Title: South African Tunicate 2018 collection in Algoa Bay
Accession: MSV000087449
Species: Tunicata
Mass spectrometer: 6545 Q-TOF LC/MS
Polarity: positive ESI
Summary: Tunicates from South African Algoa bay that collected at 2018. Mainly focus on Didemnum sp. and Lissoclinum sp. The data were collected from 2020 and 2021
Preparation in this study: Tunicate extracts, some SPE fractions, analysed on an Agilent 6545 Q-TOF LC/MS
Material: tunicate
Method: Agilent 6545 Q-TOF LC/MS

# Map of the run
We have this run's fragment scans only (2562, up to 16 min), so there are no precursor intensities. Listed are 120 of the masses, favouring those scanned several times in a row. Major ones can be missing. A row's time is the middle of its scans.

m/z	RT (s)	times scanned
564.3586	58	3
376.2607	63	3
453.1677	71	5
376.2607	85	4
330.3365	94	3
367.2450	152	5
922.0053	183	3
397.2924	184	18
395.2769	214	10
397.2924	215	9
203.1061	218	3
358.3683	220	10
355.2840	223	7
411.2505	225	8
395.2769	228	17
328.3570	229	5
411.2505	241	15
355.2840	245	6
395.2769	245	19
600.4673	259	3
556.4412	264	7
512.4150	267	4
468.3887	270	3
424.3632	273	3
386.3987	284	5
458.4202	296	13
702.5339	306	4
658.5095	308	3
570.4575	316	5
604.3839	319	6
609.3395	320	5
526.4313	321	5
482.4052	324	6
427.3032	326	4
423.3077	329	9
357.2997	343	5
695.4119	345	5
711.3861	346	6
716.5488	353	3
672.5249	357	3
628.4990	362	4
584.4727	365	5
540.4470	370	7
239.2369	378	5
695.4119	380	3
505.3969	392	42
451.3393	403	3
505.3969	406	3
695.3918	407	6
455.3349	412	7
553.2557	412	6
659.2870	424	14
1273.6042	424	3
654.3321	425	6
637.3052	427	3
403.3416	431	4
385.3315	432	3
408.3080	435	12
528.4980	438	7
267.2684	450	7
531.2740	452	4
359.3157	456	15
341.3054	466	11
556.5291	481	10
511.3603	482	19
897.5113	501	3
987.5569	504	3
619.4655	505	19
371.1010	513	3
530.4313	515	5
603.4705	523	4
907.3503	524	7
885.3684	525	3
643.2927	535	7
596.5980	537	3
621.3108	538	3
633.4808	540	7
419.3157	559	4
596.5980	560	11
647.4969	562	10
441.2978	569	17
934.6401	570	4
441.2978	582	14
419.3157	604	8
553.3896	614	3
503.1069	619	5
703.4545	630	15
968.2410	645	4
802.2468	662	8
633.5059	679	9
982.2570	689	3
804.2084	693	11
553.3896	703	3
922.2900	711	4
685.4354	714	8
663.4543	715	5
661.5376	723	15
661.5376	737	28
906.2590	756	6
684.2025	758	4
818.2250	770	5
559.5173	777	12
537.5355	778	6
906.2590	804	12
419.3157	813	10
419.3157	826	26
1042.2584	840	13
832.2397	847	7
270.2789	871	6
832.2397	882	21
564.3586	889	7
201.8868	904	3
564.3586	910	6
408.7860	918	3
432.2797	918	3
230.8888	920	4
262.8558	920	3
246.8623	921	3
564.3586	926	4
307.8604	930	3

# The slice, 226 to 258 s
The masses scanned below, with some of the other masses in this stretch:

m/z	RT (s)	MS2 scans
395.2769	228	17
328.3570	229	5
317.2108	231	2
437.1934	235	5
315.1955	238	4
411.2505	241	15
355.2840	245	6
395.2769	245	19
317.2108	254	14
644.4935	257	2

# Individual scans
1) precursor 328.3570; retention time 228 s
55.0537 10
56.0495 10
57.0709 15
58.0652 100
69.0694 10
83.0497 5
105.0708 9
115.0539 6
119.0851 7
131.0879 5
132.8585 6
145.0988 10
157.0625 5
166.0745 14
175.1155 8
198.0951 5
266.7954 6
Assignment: Small ions: 119.0851 C9H11+, 115.0539 C9H7+, 83.0497 C5H7O+, 69.0694 C5H9+, 58.0652 C3H8N+, 56.0495 C3H6N+, 55.0537 C4H7+. Tentative formulas, best first: C21H46NO+ 0.45. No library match.

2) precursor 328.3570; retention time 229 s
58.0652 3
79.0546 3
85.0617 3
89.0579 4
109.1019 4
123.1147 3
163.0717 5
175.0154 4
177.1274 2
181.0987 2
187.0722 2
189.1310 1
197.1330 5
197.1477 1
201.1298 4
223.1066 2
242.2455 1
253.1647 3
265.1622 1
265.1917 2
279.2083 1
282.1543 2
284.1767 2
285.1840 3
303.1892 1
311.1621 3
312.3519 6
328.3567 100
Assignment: Small ions: 109.1019 C8H13+, 79.0546 C6H7+, 58.0652 C3H8N+. No formula scored well. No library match.

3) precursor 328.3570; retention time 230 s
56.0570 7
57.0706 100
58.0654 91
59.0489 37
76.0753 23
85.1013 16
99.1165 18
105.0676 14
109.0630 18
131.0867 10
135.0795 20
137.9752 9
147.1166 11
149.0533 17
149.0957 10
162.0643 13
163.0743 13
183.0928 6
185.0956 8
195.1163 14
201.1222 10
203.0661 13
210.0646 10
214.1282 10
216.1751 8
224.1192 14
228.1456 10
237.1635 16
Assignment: Tentatively 3-octadecoxypropan-1-amine, CCCCCCCCCCCCCCCCCCOCCCN or a related isomer (C21H45NO, [M+H]+).
Annotated peaks:
  99.1165 C7H15+
  85.1013 C6H13+
  76.0753 C3H10NO+
  59.0489 C3H7O+
  58.0654 C3H8N+
  57.0706 C4H9+

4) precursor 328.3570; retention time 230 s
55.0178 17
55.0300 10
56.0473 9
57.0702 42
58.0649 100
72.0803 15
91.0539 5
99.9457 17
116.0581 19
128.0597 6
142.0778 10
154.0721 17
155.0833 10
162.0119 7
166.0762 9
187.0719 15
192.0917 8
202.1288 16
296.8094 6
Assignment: Small ions: 72.0803 C4H10N+, 58.0649 C3H8N+, 57.0702 C4H9+, 55.0178 C3H3O+. Tentative formulas, best first: C21H46NO+ 0.28. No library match.

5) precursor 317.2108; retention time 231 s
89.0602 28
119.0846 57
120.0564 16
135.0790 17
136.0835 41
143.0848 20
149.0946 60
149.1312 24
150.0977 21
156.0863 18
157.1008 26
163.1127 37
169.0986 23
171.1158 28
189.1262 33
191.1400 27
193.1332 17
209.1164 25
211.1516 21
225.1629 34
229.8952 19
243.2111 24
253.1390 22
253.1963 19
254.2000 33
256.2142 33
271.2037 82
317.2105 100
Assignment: Ion formula C20H29O3+; adduct and structure open.

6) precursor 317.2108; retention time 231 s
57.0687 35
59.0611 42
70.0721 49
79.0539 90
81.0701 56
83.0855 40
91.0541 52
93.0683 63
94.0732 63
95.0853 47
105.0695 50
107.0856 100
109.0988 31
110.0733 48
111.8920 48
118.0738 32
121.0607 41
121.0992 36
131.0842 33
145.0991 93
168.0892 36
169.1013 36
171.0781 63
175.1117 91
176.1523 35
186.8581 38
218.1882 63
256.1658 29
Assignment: C20H29O3+; most likely C20H28O3 as [M+H]+. No structure assigned.

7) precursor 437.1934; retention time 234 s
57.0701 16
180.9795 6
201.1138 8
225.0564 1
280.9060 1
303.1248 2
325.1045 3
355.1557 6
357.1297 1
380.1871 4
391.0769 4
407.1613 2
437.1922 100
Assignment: Ion formula probably C24H30NaO6+. A better scan would help confirm this.

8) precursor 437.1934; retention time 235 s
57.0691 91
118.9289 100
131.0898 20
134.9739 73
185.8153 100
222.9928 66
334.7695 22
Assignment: Ion formula probably C24H30NaO6+. A better scan would help confirm this. Much of the strong signal is not assigned to this ion.

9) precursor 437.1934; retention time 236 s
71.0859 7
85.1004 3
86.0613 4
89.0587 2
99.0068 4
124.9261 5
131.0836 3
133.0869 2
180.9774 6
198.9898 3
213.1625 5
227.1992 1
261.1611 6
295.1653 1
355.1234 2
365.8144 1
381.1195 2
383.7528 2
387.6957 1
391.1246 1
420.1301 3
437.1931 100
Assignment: Ion formula probably C24H30NaO6+. A better scan would help confirm this.

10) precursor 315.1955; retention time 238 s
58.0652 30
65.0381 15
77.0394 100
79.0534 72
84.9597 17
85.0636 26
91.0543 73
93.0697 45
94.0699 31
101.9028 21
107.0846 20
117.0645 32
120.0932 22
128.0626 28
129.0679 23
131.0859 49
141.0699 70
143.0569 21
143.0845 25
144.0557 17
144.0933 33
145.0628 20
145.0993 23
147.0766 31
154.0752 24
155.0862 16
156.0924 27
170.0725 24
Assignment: Ion formula C20H27O3+; adduct and structure open.
Annotated peaks:
  170.0725 C12H10O+•
  156.0924 C12H12+•
  155.0862 C12H11+ (C8H16O3 lost)
  144.0933 C11H12+•
  143.0845 C11H11+ (C9H16O3 lost)
  141.0699 C11H9+ (C9H18O3 lost)
  131.0859 C10H11+ (C10H16O3 lost)
  128.0626 C10H8+•
  120.0932 C9H12+•
  107.0846 C8H11+
  93.0697 C7H9+
  91.0543 C7H7+
  79.0534 C6H7+
  77.0394 C6H5+
  65.0381 C5H5+

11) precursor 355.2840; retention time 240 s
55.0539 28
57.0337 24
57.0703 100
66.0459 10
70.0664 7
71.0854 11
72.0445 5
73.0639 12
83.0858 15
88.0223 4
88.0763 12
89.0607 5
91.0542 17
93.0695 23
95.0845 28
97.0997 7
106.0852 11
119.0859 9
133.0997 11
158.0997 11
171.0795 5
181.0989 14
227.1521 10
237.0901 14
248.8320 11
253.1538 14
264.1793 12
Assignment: Ion formula C21H39O4+; adduct and structure open.
Annotated peaks:
  119.0859 C9H11+
  95.0845 C7H11+
  93.0695 C7H9+
  91.0542 C7H7+
  83.0858 C6H11+
  73.0639 C4H9O+
  71.0854 C5H11+
  57.0703 C4H9+
  57.0337 C3H5O+
  55.0539 C4H7+

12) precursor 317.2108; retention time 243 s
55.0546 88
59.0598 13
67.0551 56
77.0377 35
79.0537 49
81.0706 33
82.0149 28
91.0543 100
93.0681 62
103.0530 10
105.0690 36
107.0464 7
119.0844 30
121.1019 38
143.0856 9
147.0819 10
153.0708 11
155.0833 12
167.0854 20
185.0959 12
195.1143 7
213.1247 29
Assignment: Ion formula C20H29O3+; adduct and structure open.
Candidates for C20H32O5 [M+H-2H2O]+, with the chance of each:
  PGI2, CCCCCC(O)C=CC1C(O)CC2OC(=CCCCC(=O)O)CC21 0.17
  PGD2 (LMFA03010004), CCCCCC(O)C=CC1C(=O)CC(O)C1CC=CCCCC(=O)O 0.10
  Prostaglandin E2, CCCCCC(O)C=CC1C(O)CC(=O)C1CC=CCCCC(=O)O 0.07
  none of these 0.66
Annotated peaks:
  185.0959 C13H13O+ (C7H16O2 lost)
  167.0854 C13H11+
  143.0856 C11H11+ (C9H18O3 lost)
  121.1019 C9H13+ (C11H16O3 lost)
  105.0690 C8H9+
  91.0543 C7H7+
  81.0706 C6H9+
  79.0537 C6H7+
  77.0377 C6H5+
  67.0551 C5H7+
  55.0546 C4H7+

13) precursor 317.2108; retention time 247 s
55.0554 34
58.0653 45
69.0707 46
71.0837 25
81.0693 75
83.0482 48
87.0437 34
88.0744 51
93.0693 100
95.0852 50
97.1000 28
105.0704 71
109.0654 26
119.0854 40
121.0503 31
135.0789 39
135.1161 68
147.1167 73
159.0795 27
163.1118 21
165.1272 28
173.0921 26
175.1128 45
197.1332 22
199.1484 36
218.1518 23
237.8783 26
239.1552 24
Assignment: Ion formula C20H29O3+; adduct and structure open.
Candidates for C20H28O3 [M+H]+, with the chance of each:
  hydroxyretinoate, CC(C=CC1=C(C)C(O)CCC1(C)C)=CC=CC(C)=CC(=O)O 0.10
  5,6-epoxyretinoate, CC(C=CC12OC1(C)CCCC2(C)C)=CC=CC(C)=CC(=O)O 0.05
  CC(C=CC=C(C)C1C=C2C(C)(C)CCCC2(C)O1)=CC(=O)O 0.04
  none of these 0.81
Annotated peaks:
  199.1484 C15H19+ (C5H10O3 lost)
  197.1332 C15H17+ (C5H12O3 lost)
  165.1272 C11H17O+ (C9H12O2 lost)
  163.1118 C11H15O+ (C9H14O2 lost)
  159.0795 C11H11O+ (C9H18O2 lost)
  147.1167 C11H15+ (C9H14O3 lost)
  135.1161 C10H15+ (C10H14O3 lost)
  119.0854 C9H11+ (C11H18O3 lost)
  109.0654 C7H9O+
  105.0704 C8H9+
  95.0852 C7H11+
  93.0693 C7H9+
  87.0437 C4H7O2+
  83.0482 C5H7O+
  81.0693 C6H9+
  69.0707 C5H9+

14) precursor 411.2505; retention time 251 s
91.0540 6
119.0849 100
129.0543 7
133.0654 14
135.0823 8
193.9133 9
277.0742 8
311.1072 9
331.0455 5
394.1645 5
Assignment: Ion formula probably C24H36NaO4+. A better scan would help confirm this.
Annotated peaks:
  133.0654 C9H9O+
  129.0543 C6H9O3+
  119.0849 C9H11+
  91.0540 C7H7+

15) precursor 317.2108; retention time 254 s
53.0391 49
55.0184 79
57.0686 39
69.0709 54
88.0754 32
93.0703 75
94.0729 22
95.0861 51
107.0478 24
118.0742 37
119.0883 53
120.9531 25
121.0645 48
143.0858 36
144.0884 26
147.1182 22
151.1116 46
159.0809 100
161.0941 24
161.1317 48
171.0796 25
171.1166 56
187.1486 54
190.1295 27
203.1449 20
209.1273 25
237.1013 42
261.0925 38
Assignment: Ion formula C20H29O3+; adduct and structure open.
Annotated peaks:
  187.1486 C14H19+ (C6H10O3 lost)
  171.1166 C13H15+ (C7H14O3 lost)
  171.0796 C12H11O+ (C8H18O2 lost)
  161.1317 C12H17+ (C8H12O3 lost)
  159.0809 C11H11O+ (C9H18O2 lost)
  151.1116 C10H15O+ (C10H14O2 lost)
  143.0858 C11H11+ (C9H18O3 lost)
  121.0645 C8H9O+ (C12H20O2 lost)
  95.0861 C7H11+
  93.0703 C7H9+
  55.0184 C3H3O+
  53.0391 C4H5+

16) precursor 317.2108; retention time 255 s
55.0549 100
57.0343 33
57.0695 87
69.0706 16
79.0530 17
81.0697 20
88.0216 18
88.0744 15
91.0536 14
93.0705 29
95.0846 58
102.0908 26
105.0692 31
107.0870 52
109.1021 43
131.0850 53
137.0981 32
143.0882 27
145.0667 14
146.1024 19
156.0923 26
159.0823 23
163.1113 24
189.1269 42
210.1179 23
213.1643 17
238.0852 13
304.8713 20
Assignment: Ion formula C20H29O3+; adduct and structure open.
Annotated peaks:
  213.1643 C16H21+ (C4H8O3 lost)
  189.1269 C13H17O+ (C7H12O2 lost)
  163.1113 C11H15O+ (C9H14O2 lost)
  156.0923 C12H12+•
  131.0850 C10H11+ (C10H18O3 lost)
  105.0692 C8H9+
  95.0846 C7H11+
  93.0705 C7H9+
  91.0536 C7H7+
  81.0697 C6H9+
  69.0706 C5H9+
  57.0695 C4H9+
  57.0343 C3H5O+
  55.0549 C4H7+

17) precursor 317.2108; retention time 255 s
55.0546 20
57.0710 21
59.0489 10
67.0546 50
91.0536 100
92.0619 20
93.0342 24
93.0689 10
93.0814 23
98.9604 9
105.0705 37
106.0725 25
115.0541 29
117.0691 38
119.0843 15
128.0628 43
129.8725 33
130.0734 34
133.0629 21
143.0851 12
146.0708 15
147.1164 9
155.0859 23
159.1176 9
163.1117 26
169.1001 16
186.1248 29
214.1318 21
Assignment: Ion formula C20H29O3+; adduct and structure open.
Candidates, with the chance of each:
  PGI2, CCCCCC(O)C=CC1C(O)CC2OC(=CCCCC(=O)O)CC21 as [M+H-2H2O]+ 0.06
  15-deoxy-PGJ2, CCCCCC=CC=C1C(=O)C=CC1CC=CCCCC(=O)O as [M+H]+ 0.04
  Prostaglandin H2, CCCCCC(O)C=CC1C2CC(OO2)C1CC=CCCCC(=O)O as [M+H-2H2O]+ 0.03
  none of these 0.87
Annotated peaks:
  169.1001 C13H13+ (C7H16O3 lost)
  163.1117 C11H15O+ (C9H14O2 lost)
  159.1176 C12H15+ (C8H14O3 lost)
  155.0859 C12H11+ (C8H18O3 lost)
  147.1164 C11H15+ (C9H14O3 lost)
  143.0851 C11H11+ (C9H18O3 lost)
  128.0628 C10H8+•
  117.0691 C9H9+
  115.0541 C9H7+
  105.0705 C8H9+
  93.0689 C7H9+
  93.0342 C6H5O+
  92.0619 C7H8+•
  91.0536 C7H7+
  67.0546 C5H7+
  59.0489 C3H7O+
  55.0546 C4H7+

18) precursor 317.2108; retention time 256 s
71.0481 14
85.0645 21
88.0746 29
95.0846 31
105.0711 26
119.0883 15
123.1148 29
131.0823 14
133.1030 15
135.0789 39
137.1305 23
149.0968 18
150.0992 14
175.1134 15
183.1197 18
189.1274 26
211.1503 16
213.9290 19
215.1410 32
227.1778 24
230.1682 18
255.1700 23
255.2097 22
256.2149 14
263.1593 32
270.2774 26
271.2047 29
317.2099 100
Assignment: Ion formula C20H29O3+; adduct and structure open.

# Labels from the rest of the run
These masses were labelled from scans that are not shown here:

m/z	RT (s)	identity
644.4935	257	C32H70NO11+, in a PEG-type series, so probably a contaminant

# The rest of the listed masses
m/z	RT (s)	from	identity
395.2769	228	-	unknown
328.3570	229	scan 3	tentatively 3-octadecoxypropan-1-amine or an isomer, C21H45NO [M+H]+
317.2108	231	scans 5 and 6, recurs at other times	probably C20H28O3 [M+H]+ (perhaps background, or a peak's tail)
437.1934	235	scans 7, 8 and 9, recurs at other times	tentatively C24H30NaO6+ (perhaps background, or a peak's tail)
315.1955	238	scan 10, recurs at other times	C20H27O3+ (perhaps background, or a peak's tail)
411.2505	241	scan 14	tentatively C24H36NaO4+
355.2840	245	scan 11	C21H39O4+
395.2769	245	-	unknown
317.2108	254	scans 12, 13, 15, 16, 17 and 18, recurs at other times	C20H29O3+ (perhaps background, or a peak's tail)